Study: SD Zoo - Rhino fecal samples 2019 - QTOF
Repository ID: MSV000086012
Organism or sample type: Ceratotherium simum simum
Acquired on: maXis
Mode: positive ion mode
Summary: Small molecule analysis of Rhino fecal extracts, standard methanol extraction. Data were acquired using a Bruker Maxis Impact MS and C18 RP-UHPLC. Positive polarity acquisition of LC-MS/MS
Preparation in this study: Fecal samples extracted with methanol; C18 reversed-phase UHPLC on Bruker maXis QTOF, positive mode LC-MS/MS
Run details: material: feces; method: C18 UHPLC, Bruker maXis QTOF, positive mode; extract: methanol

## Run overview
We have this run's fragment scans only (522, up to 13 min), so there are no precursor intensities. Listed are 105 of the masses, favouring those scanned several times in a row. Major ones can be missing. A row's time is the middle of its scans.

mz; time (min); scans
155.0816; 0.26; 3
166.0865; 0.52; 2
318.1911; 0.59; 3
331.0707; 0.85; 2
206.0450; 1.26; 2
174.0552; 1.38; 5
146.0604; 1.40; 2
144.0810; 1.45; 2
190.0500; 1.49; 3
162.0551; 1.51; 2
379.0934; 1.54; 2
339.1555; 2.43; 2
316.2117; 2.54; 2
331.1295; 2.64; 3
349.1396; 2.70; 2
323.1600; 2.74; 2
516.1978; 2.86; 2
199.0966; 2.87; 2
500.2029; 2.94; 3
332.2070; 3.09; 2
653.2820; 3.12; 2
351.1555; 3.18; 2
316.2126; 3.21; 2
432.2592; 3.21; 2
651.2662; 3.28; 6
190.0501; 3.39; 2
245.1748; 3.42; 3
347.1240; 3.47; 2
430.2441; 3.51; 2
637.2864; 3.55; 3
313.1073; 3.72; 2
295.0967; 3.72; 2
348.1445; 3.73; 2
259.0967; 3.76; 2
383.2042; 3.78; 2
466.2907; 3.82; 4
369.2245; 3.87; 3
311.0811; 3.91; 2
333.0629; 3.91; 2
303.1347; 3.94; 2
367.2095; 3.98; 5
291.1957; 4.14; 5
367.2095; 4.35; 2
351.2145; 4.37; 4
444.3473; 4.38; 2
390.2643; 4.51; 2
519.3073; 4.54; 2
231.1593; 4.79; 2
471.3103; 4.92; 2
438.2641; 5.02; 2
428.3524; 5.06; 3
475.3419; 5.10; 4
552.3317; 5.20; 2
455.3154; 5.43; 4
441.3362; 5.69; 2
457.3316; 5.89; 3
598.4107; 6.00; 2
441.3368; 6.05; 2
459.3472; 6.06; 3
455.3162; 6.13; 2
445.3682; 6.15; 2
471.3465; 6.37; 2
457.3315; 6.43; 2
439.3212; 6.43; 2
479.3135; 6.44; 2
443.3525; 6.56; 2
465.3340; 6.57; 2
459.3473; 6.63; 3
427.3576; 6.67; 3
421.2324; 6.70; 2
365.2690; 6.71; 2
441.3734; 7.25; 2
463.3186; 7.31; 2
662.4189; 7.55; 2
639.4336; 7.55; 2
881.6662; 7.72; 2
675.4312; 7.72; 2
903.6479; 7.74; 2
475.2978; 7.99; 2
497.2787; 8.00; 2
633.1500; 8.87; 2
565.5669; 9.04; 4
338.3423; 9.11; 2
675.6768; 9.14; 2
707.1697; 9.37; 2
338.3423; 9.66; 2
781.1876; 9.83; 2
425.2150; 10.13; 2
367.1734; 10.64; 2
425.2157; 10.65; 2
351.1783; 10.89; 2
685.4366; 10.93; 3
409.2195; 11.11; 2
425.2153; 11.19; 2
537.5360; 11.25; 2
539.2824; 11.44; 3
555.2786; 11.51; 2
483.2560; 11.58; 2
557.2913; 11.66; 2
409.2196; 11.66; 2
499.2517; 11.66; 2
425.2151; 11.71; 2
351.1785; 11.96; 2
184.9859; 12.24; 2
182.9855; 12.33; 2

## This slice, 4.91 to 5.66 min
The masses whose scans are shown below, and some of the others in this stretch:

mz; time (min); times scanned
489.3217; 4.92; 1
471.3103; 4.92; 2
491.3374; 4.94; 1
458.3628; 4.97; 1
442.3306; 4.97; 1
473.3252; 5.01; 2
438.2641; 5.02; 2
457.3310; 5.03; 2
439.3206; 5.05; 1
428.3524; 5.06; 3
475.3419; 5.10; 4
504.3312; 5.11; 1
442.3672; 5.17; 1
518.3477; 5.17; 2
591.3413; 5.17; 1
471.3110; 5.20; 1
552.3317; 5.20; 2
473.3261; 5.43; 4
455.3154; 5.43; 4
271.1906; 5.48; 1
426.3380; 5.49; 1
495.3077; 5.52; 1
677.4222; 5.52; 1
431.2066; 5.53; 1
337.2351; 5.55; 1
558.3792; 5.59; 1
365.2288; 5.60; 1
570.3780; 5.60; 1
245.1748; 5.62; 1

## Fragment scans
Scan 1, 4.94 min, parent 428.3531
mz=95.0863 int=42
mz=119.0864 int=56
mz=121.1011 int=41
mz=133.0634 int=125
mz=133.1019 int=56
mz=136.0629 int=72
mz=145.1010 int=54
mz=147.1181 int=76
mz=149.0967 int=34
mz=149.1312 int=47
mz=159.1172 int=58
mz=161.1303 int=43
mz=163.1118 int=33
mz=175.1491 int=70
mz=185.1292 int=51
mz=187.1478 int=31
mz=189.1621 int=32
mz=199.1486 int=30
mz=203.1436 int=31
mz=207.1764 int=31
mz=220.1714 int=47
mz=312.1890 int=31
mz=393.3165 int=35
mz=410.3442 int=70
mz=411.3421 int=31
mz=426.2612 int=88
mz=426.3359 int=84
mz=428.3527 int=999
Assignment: Tentative composition C28H46NO2+.

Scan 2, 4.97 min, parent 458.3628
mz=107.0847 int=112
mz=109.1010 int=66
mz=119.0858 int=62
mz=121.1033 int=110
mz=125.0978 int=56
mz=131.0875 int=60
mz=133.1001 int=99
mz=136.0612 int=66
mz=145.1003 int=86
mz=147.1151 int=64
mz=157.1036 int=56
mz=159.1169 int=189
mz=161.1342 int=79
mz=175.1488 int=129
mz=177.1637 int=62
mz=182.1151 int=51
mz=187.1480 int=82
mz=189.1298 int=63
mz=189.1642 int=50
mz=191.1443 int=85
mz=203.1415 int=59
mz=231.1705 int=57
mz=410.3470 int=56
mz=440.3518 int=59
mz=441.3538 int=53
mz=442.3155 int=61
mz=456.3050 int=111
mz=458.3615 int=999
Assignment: Tentative composition C29H48NO3+.

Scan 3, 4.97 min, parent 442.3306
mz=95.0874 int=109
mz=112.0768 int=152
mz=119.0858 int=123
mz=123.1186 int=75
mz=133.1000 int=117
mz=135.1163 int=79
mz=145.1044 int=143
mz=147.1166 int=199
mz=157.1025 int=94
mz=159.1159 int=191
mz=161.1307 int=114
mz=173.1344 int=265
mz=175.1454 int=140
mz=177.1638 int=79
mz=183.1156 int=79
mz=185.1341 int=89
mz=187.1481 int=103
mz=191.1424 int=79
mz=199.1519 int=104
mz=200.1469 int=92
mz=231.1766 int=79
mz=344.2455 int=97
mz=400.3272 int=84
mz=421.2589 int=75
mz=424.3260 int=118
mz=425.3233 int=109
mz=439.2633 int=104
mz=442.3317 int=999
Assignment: Small ions: 119.0858 C9H11+.

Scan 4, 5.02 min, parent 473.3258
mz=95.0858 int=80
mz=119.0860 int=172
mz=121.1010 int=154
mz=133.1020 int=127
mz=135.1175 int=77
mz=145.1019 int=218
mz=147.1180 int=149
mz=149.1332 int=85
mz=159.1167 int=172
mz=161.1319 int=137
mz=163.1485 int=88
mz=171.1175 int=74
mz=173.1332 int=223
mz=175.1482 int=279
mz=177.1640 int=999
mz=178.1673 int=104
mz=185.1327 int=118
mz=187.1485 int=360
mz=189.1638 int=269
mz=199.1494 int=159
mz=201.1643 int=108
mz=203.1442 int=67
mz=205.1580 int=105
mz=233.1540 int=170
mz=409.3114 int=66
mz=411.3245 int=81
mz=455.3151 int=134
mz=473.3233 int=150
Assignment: Composition C29H45O5+; not identified further. Estimated probability 0.95.
Annotated peaks: 95.0858 = C7H11+; 119.0860 = C9H11+; 121.1010 = C9H13+; 133.1020 = C10H13+; 135.1175 = C10H15+; 145.1019 = C11H13+; 147.1180 = C11H15+; 149.1332 = C11H17+; 159.1167 = C12H15+; 161.1319 = C12H17+; 163.1485 = C12H19+; 171.1175 = C13H15+; 173.1332 = C13H17+; 175.1482 = C13H19+; 177.1640 = C13H21+; 185.1327 = C14H17+; 187.1485 = C14H19+; 189.1638 = C14H21+; 199.1494 = C15H19+; 201.1643 = C15H21+; 203.1442 = C14H19O+; 233.1540 = C15H21O2+; 409.3114 = C28H41O2+ loss of CH2O2 + H2O; 473.3233 = C29H45O5+ (precursor)

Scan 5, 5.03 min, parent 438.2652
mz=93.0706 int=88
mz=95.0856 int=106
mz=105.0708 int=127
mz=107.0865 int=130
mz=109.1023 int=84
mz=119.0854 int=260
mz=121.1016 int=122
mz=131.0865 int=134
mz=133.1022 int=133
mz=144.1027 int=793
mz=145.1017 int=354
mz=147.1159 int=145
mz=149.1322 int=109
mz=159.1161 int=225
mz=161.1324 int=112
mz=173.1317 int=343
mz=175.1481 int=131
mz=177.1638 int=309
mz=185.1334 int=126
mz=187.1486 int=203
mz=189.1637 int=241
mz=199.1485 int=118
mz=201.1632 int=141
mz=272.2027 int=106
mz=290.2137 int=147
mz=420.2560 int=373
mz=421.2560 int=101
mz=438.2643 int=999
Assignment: Tentative composition C27H36NO4+. This scan alone may not settle the call. Estimated probability 0.76.
Annotated peaks: 93.0706 = C7H9+; 95.0856 = C7H11+; 105.0708 = C8H9+; 107.0865 = C8H11+; 109.1023 = C8H13+; 119.0854 = C9H11+; 121.1016 = C9H13+; 131.0865 = C10H11+; 133.1022 = C10H13+; 144.1027 = C7H14NO2+; 145.1017 = C11H13+; 149.1322 = C11H17+; 161.1324 = C12H17+; 175.1481 = C13H19+; 177.1638 = C13H21+; 185.1334 = C14H17+; 187.1486 = C14H19+; 189.1637 = C14H21+; 199.1485 = C15H19+; 438.2643 = C27H36NO4+ (precursor)

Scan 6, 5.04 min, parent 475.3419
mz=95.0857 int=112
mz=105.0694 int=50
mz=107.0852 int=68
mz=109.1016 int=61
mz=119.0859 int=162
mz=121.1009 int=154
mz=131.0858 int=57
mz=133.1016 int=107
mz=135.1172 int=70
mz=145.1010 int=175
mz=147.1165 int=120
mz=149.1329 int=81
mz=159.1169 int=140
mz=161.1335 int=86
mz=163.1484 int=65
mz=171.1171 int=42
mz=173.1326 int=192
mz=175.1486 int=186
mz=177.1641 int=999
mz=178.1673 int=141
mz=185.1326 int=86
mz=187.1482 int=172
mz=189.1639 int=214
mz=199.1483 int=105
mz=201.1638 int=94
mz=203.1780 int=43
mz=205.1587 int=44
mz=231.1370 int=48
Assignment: Likely formula C29H46O5 ([M+H]+, ion C29H47O5+). Estimated probability 0.93.
Annotated peaks: 95.0857 = C7H11+; 105.0694 = C8H9+; 107.0852 = C8H11+; 109.1016 = C8H13+; 119.0859 = C9H11+; 121.1009 = C9H13+; 131.0858 = C10H11+; 133.1016 = C10H13+; 135.1172 = C10H15+; 145.1010 = C11H13+; 147.1165 = C11H15+; 149.1329 = C11H17+; 159.1169 = C12H15+; 161.1335 = C12H17+; 163.1484 = C12H19+; 171.1171 = C13H15+; 173.1326 = C13H17+; 175.1486 = C13H19+; 177.1641 = C13H21+; 185.1326 = C14H17+; 187.1482 = C14H19+; 189.1639 = C14H21+; 199.1483 = C15H19+; 201.1638 = C15H21+; 205.1587 = C14H21O+

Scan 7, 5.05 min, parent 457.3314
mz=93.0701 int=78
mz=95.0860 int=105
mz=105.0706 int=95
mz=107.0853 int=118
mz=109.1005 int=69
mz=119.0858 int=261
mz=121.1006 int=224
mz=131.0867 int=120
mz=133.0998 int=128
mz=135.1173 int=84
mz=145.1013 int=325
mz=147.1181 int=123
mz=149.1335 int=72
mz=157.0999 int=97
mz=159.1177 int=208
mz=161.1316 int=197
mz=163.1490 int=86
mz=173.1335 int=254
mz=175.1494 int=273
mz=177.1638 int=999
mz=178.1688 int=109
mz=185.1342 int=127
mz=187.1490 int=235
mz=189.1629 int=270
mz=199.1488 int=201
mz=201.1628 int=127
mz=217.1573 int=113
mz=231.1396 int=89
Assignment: Elutes with scan 6, and together they fit one molecule, C29H46O5, as [M+H]+ there and [M+H-H2O]+ here. So this ion is probably C29H45O4+.
Annotated peaks: 93.0701 = C7H9+; 95.0860 = C7H11+; 105.0706 = C8H9+; 107.0853 = C8H11+; 109.1005 = C8H13+; 119.0858 = C9H11+; 121.1006 = C9H13+; 131.0867 = C10H11+; 135.1173 = C10H15+; 145.1013 = C11H13+; 147.1181 = C11H15+; 149.1335 = C11H17+; 159.1177 = C12H15+; 163.1490 = C12H19+; 173.1335 = C13H17+; 175.1494 = C13H19+; 177.1638 = C13H21+; 187.1490 = C14H19+; 199.1488 = C15H19+

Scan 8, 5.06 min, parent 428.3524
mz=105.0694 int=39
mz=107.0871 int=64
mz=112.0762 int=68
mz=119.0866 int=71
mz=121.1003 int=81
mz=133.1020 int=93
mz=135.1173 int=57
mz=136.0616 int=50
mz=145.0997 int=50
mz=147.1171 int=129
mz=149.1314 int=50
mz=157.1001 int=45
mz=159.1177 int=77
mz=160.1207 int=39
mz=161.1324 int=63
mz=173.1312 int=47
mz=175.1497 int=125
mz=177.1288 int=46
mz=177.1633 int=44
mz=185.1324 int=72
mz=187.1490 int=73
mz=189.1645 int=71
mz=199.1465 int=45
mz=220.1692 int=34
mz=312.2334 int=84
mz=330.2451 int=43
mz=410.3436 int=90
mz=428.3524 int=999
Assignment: Composition C28H46NO2+; not identified further. Estimated probability 0.93.
Annotated peaks: 105.0694 = C8H9+; 112.0762 = C6H10NO+; 119.0866 = C9H11+; 133.1020 = C10H13+; 135.1173 = C10H15+; 147.1171 = C11H15+; 159.1177 = C12H15+; 161.1324 = C12H17+; 177.1288 = C12H17O+; 177.1633 = C13H21+; 185.1324 = C14H17+; 187.1490 = C14H19+; 189.1645 = C14H21+; 220.1692 = C14H22NO+; 312.2334 = C21H30NO+ loss of C7H16O; 410.3436 = C28H44NO+ loss of H2O; 428.3524 = C28H46NO2+ (precursor)

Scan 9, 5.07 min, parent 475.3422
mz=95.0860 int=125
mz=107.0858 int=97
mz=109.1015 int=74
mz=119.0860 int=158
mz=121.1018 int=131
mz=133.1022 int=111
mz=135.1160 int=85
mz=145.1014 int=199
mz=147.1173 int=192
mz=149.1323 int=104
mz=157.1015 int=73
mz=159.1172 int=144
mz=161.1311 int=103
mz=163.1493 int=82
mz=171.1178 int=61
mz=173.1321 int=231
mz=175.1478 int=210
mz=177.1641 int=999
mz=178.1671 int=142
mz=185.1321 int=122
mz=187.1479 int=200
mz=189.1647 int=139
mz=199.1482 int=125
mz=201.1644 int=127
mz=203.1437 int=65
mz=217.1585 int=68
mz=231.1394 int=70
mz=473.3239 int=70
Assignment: Likely formula C29H46O5 ([M+H]+, ion C29H47O5+). Estimated probability 0.93.
Annotated peaks: 95.0860 = C7H11+; 107.0858 = C8H11+; 109.1015 = C8H13+; 119.0860 = C9H11+; 121.1018 = C9H13+; 133.1022 = C10H13+; 145.1014 = C11H13+; 147.1173 = C11H15+; 149.1323 = C11H17+; 157.1015 = C12H13+; 159.1172 = C12H15+; 163.1493 = C12H19+; 171.1178 = C13H15+; 173.1321 = C13H17+; 175.1478 = C13H19+; 177.1641 = C13H21+; 185.1321 = C14H17+; 187.1479 = C14H19+; 189.1647 = C14H21+; 199.1482 = C15H19+; 201.1644 = C15H21+; 203.1437 = C14H19O+; 217.1585 = C15H21O+; 231.1394 = C15H19O2+

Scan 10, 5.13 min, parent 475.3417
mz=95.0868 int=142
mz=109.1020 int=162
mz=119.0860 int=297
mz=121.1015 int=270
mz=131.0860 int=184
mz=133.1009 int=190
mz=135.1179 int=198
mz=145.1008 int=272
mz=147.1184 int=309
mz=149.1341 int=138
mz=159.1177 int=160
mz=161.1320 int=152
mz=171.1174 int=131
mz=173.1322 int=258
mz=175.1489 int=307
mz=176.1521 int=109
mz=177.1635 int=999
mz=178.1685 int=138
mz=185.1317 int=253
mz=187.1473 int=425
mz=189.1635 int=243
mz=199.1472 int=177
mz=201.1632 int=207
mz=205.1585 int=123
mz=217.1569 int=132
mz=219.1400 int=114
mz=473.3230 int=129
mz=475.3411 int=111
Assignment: Likely formula C29H46O5 ([M+H]+, ion C29H47O5+). Estimated probability 0.92.
Annotated peaks: 109.1020 = C8H13+; 119.0860 = C9H11+; 121.1015 = C9H13+; 131.0860 = C10H11+; 133.1009 = C10H13+; 135.1179 = C10H15+; 145.1008 = C11H13+; 159.1177 = C12H15+; 161.1320 = C12H17+; 171.1174 = C13H15+; 173.1322 = C13H17+; 175.1489 = C13H19+; 177.1635 = C13H21+; 189.1635 = C14H21+; 205.1585 = C14H21O+; 475.3411 = C29H47O5+ (precursor)

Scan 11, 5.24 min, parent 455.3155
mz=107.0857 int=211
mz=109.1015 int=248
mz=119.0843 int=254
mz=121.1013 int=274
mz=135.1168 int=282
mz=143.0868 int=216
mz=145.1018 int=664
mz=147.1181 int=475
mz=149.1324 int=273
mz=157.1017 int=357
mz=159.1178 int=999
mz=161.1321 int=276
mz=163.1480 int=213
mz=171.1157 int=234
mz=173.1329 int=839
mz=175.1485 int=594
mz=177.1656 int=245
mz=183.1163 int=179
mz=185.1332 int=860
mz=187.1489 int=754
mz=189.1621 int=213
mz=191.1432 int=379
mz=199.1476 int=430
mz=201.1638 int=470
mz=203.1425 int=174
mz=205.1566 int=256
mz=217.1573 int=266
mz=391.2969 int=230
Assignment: Composition C29H43O4+; not identified further. Estimated probability 1.00.
Annotated peaks: 107.0857 = C8H11+; 109.1015 = C8H13+; 121.1013 = C9H13+; 135.1168 = C10H15+; 143.0868 = C11H11+; 145.1018 = C11H13+; 147.1181 = C11H15+; 149.1324 = C11H17+; 157.1017 = C12H13+; 159.1178 = C12H15+; 161.1321 = C12H17+; 163.1480 = C12H19+; 173.1329 = C13H17+; 175.1485 = C13H19+; 183.1163 = C14H15+; 185.1332 = C14H17+; 187.1489 = C14H19+; 191.1432 = C13H19O+; 201.1638 = C15H21+

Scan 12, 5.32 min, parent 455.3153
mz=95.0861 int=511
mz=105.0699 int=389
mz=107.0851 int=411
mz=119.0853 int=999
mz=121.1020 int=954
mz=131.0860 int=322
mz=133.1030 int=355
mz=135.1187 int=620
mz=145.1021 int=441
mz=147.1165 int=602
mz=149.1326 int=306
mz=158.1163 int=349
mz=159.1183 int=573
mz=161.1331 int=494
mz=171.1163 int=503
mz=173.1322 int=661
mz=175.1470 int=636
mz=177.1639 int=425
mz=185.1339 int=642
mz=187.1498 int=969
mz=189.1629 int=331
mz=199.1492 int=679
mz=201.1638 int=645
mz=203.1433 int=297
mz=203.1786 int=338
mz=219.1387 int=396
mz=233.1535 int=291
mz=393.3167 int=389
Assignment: Composition C29H43O4+; not identified further. Estimated probability 1.00.
Annotated peaks: 95.0861 = C7H11+; 105.0699 = C8H9+; 107.0851 = C8H11+; 119.0853 = C9H11+; 121.1020 = C9H13+; 131.0860 = C10H11+; 145.1021 = C11H13+; 147.1165 = C11H15+; 149.1326 = C11H17+; 161.1331 = C12H17+; 173.1322 = C13H17+; 177.1639 = C13H21+; 185.1339 = C14H17+; 199.1492 = C15H19+; 201.1638 = C15H21+; 203.1433 = C14H19O+; 219.1387 = C14H19O2+; 233.1535 = C15H21O2+; 393.3167 = C28H41O+ loss of CH2O3

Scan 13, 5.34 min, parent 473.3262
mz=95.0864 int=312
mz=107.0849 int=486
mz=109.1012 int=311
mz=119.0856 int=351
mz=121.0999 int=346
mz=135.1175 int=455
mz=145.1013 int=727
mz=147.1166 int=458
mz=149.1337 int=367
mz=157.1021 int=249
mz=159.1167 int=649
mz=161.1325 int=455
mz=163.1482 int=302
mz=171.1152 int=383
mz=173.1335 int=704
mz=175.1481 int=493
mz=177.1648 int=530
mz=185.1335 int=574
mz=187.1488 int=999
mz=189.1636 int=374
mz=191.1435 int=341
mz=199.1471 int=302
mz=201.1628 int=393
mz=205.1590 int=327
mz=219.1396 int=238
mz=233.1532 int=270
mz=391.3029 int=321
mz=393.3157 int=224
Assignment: Likely formula C29H44O5 ([M+H]+, ion C29H45O5+). Estimated probability 0.84.
Annotated peaks: 95.0864 = C7H11+; 107.0849 = C8H11+; 109.1012 = C8H13+; 119.0856 = C9H11+; 135.1175 = C10H15+; 145.1013 = C11H13+; 147.1166 = C11H15+; 149.1337 = C11H17+; 157.1021 = C12H13+; 159.1167 = C12H15+; 161.1325 = C12H17+; 163.1482 = C12H19+; 173.1335 = C13H17+; 175.1481 = C13H19+; 177.1648 = C13H21+; 185.1335 = C14H17+; 187.1488 = C14H19+; 189.1636 = C14H21+; 191.1435 = C13H19O+; 205.1590 = C14H21O+; 233.1532 = C15H21O2+; 393.3157 = C28H41O+ loss of CH4O4

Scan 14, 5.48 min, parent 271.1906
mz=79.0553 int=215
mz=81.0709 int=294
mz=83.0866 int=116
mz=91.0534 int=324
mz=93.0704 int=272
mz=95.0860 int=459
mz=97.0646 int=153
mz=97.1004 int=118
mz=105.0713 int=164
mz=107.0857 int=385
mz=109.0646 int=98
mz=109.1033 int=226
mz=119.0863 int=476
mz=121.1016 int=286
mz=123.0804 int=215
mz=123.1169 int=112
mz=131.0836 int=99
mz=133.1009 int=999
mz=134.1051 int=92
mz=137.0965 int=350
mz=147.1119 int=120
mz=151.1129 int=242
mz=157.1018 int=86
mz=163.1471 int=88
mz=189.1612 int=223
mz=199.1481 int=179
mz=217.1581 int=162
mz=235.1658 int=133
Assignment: Likely formula C15H26O4 ([M+H]+, ion C15H27O4+). Estimated probability 0.95.
Annotated peaks: 79.0553 = C6H7+ loss of C9H20O4; 81.0709 = C6H9+ loss of C9H18O4; 83.0866 = C6H11+ loss of C9H16O4; 93.0704 = C7H9+ loss of C8H18O4; 95.0860 = C7H11+ loss of C8H16O4; 97.0646 = C6H9O+ loss of C9H18O3; 97.1004 = C7H13+ loss of C8H14O4; 107.0857 = C8H11+ loss of C7H16O4; 109.0646 = C7H9O+ loss of C8H18O3; 119.0863 = C9H11+; 121.1016 = C9H13+ loss of C6H14O4; 123.0804 = C8H11O+ loss of C7H16O3; 123.1169 = C9H15+ loss of C6H12O4; 133.1009 = C10H13+; 137.0965 = C9H13O+ loss of C6H14O3; 151.1129 = C10H15O+ loss of C5H12O3; 157.1018 = C12H13+; 199.1481 = C15H19+

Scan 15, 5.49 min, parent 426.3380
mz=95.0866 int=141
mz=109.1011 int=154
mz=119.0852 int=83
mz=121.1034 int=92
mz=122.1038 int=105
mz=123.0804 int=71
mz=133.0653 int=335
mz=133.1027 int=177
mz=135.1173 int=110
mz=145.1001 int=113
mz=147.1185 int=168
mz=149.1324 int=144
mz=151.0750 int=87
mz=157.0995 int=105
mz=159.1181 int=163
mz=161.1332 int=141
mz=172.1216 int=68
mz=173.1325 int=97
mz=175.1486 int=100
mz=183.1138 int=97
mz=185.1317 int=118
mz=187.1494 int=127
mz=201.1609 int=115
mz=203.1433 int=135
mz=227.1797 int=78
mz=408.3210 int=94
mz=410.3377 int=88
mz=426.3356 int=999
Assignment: Small ions: 173.1325 C13H17+, 161.1332 C12H17+, 149.1324 C11H17+, 135.1173 C10H15+, 123.0804 C8H11O+, 109.1011 C8H13+.

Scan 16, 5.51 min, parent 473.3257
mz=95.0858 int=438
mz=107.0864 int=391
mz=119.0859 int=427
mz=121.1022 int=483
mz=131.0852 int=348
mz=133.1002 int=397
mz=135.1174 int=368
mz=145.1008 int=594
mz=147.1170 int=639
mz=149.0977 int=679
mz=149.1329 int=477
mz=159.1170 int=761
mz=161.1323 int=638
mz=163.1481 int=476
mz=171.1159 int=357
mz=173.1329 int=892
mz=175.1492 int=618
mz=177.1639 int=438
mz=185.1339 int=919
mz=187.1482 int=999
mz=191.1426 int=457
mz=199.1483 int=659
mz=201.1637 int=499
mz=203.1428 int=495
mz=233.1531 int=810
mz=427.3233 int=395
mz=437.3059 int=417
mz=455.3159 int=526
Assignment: Likely formula C29H44O5 ([M+H]+, ion C29H45O5+). Estimated probability 0.85.
Annotated peaks: 95.0858 = C7H11+; 107.0864 = C8H11+; 119.0859 = C9H11+; 121.1022 = C9H13+; 131.0852 = C10H11+; 135.1174 = C10H15+; 145.1008 = C11H13+; 147.1170 = C11H15+; 149.1329 = C11H17+; 159.1170 = C12H15+; 161.1323 = C12H17+; 163.1481 = C12H19+; 173.1329 = C13H17+; 175.1492 = C13H19+; 177.1639 = C13H21+; 185.1339 = C14H17+; 187.1482 = C14H19+; 191.1426 = C13H19O+; 199.1483 = C15H19+; 201.1637 = C15H21+; 203.1428 = C14H19O+; 437.3059 = C29H41O3+ loss of 2 H2O; 455.3159 = C29H43O4+ loss of H2O

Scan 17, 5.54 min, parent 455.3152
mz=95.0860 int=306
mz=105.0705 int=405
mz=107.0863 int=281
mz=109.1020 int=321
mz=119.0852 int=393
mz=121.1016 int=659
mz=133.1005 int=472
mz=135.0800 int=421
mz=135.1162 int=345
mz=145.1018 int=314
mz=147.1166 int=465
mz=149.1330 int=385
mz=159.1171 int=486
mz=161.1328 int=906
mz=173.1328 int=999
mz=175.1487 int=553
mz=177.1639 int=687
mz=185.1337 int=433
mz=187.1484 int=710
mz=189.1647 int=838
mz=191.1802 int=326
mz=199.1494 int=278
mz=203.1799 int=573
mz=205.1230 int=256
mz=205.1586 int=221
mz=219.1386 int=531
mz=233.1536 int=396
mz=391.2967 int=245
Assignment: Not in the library, but it fragments like Platanic acid (CC(=O)C1CCC2(C(=O)O)CCC3(C)C(CCC4C5(C)CCC(O)C(C)(C)C5CCC43C)C12) offset by -4.0313 = -H4. (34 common, 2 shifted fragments) Formula C29H42O4, [M+H]+. Reads as four fewer hydrogens (two more double bonds or rings). The scaffold is a hypothesis.
Annotated peaks: 95.0860 = C7H11+; 105.0705 = C8H9+; 107.0863 = C8H11+; 109.1020 = C8H13+; 119.0852 = C9H11+; 121.1016 = C9H13+; 145.1018 = C11H13+; 147.1166 = C11H15+; 149.1330 = C11H17+; 159.1171 = C12H15+; 161.1328 = C12H17+; 173.1328 = C13H17+; 175.1487 = C13H19+; 177.1639 = C13H21+; 185.1337 = C14H17+; 187.1484 = C14H19+; 189.1647 = C14H21+; 191.1802 = C14H23+; 199.1494 = C15H19+; 203.1799 = C15H23+; 205.1586 = C14H21O+; 219.1386 = C14H19O2+; 233.1536 = C15H21O2+

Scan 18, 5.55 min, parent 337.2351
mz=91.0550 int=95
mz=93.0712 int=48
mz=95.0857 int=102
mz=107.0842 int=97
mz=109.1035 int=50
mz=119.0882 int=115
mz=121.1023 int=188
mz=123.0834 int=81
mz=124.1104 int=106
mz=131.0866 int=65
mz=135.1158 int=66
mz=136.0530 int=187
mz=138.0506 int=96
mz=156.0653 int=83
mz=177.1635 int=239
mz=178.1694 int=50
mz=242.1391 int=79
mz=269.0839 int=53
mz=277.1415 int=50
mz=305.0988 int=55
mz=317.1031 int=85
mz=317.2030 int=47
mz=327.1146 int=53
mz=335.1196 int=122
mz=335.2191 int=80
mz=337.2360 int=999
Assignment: Tentative composition C18H34NaO4+.

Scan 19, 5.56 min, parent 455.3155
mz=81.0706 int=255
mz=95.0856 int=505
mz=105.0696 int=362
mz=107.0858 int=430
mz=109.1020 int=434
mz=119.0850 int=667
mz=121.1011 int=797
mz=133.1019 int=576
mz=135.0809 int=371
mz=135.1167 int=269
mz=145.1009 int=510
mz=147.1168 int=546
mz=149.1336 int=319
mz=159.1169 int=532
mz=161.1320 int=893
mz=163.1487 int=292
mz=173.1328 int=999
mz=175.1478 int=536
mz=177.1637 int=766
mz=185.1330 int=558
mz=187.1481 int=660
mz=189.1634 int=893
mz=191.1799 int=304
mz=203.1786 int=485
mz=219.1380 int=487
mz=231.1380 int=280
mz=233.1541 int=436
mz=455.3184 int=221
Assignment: Composition C29H43O4+; not identified further. Estimated probability 1.00.
Annotated peaks: 81.0706 = C6H9+; 95.0856 = C7H11+; 105.0696 = C8H9+; 107.0858 = C8H11+; 109.1020 = C8H13+; 119.0850 = C9H11+; 121.1011 = C9H13+; 133.1019 = C10H13+; 135.0809 = C9H11O+; 135.1167 = C10H15+; 145.1009 = C11H13+; 147.1168 = C11H15+; 149.1336 = C11H17+; 159.1169 = C12H15+; 161.1320 = C12H17+; 163.1487 = C12H19+; 173.1328 = C13H17+; 175.1478 = C13H19+; 177.1637 = C13H21+; 185.1330 = C14H17+; 187.1481 = C14H19+; 189.1634 = C14H21+; 191.1799 = C14H23+; 219.1380 = C14H19O2+; 231.1380 = C15H19O2+; 233.1541 = C15H21O2+; 455.3184 = C29H43O4+ (precursor)

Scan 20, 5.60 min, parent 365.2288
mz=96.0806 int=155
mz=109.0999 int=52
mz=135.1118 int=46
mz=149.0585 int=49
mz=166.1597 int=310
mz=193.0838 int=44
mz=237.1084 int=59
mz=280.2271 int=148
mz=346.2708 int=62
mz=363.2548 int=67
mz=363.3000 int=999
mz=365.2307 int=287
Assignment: Small ions: 166.1597 C11H20N+, 96.0806 C6H10N+.

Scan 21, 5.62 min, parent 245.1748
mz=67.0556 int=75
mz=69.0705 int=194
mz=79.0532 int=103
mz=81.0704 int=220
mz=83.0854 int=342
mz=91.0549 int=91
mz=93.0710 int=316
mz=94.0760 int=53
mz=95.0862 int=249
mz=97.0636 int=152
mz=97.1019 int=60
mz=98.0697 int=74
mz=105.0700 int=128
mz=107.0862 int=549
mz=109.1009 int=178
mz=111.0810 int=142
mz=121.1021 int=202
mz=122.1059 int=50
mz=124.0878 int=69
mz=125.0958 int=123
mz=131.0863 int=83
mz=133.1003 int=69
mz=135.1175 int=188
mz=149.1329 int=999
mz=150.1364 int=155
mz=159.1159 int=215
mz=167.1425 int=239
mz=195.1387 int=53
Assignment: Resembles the [M+H]+ spectrum of Dodecanedioic acid (O=C(O)CCCCCCCCCCC(=O)O, m/z 231.1591); the precursor differs by +CH2. (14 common, 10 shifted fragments) So [M+H]+ of C13H24O4. Suggests one more CH2 (methylated form or homolog). Treat the relationship as a lead only.
Annotated peaks: 69.0705 = C5H9+ loss of C8H16O4; 81.0704 = C6H9+ loss of C7H16O4; 83.0854 = C6H11+ loss of C7H14O4; 91.0549 = C7H7+; 93.0710 = C7H9+; 95.0862 = C7H11+ loss of C6H14O4; 97.1019 = C7H13+ loss of C6H12O4; 105.0700 = C8H9+; 107.0862 = C8H11+; 109.1009 = C8H13+ loss of C5H12O4; 111.0810 = C7H11O+ loss of C6H14O3; 121.1021 = C9H13+; 125.0958 = C8H13O+ loss of C5H12O3; 131.0863 = C10H11+; 135.1175 = C10H15+; 149.1329 = C11H17+; 167.1425 = C11H19O+ loss of C2H6O3; 195.1387 = C12H19O2+

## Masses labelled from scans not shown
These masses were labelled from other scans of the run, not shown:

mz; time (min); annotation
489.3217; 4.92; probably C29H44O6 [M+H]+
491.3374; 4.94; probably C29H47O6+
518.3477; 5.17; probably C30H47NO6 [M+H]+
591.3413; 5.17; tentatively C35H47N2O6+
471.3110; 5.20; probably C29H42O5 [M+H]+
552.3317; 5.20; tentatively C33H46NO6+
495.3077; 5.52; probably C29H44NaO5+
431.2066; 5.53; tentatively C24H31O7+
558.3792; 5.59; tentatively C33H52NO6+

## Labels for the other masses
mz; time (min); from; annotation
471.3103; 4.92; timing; probably [M+H-H2O]+ of the molecule that gives 489.3217 (C29H44O6)
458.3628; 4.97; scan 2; tentatively C29H48NO3+
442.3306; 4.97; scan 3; unknown
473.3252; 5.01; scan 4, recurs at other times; C29H45O5+ (perhaps background, or a peak's tail)
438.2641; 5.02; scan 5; tentatively C27H36NO4+
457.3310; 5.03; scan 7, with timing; probably [M+H-H2O]+ of the molecule that gives 475.3419 (C29H46O5)
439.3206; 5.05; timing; probably [M+H-2H2O]+ of the molecule that gives 475.3419 (C29H46O5)
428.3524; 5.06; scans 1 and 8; tentatively C28H46NO2+
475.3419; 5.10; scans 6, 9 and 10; probably C29H46O5 [M+H]+
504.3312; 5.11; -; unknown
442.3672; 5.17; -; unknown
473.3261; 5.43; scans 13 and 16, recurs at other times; probably C29H44O5 [M+H]+ (perhaps background, or a peak's tail)
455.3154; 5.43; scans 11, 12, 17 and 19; probably C29H42O4 [M+H]+
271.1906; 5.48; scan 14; probably C15H26O4 [M+H]+
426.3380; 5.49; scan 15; unknown
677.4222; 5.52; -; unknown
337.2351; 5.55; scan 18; tentatively C18H34NaO4+
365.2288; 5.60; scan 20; unknown
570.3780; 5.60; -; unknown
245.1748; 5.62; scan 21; probably C13H24O4 [M+H]+

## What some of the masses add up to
- At 4.92 min, 2 masses probably come from one molecule, C29H44O6: 489.3217 [M+H]+ and 471.3103 [M+H-H2O]+.
- At 5.10 min, 3 masses probably come from one molecule, C29H46O5: 475.3419 [M+H]+, 457.3310 [M+H-H2O]+ and 439.3206 [M+H-2H2O]+.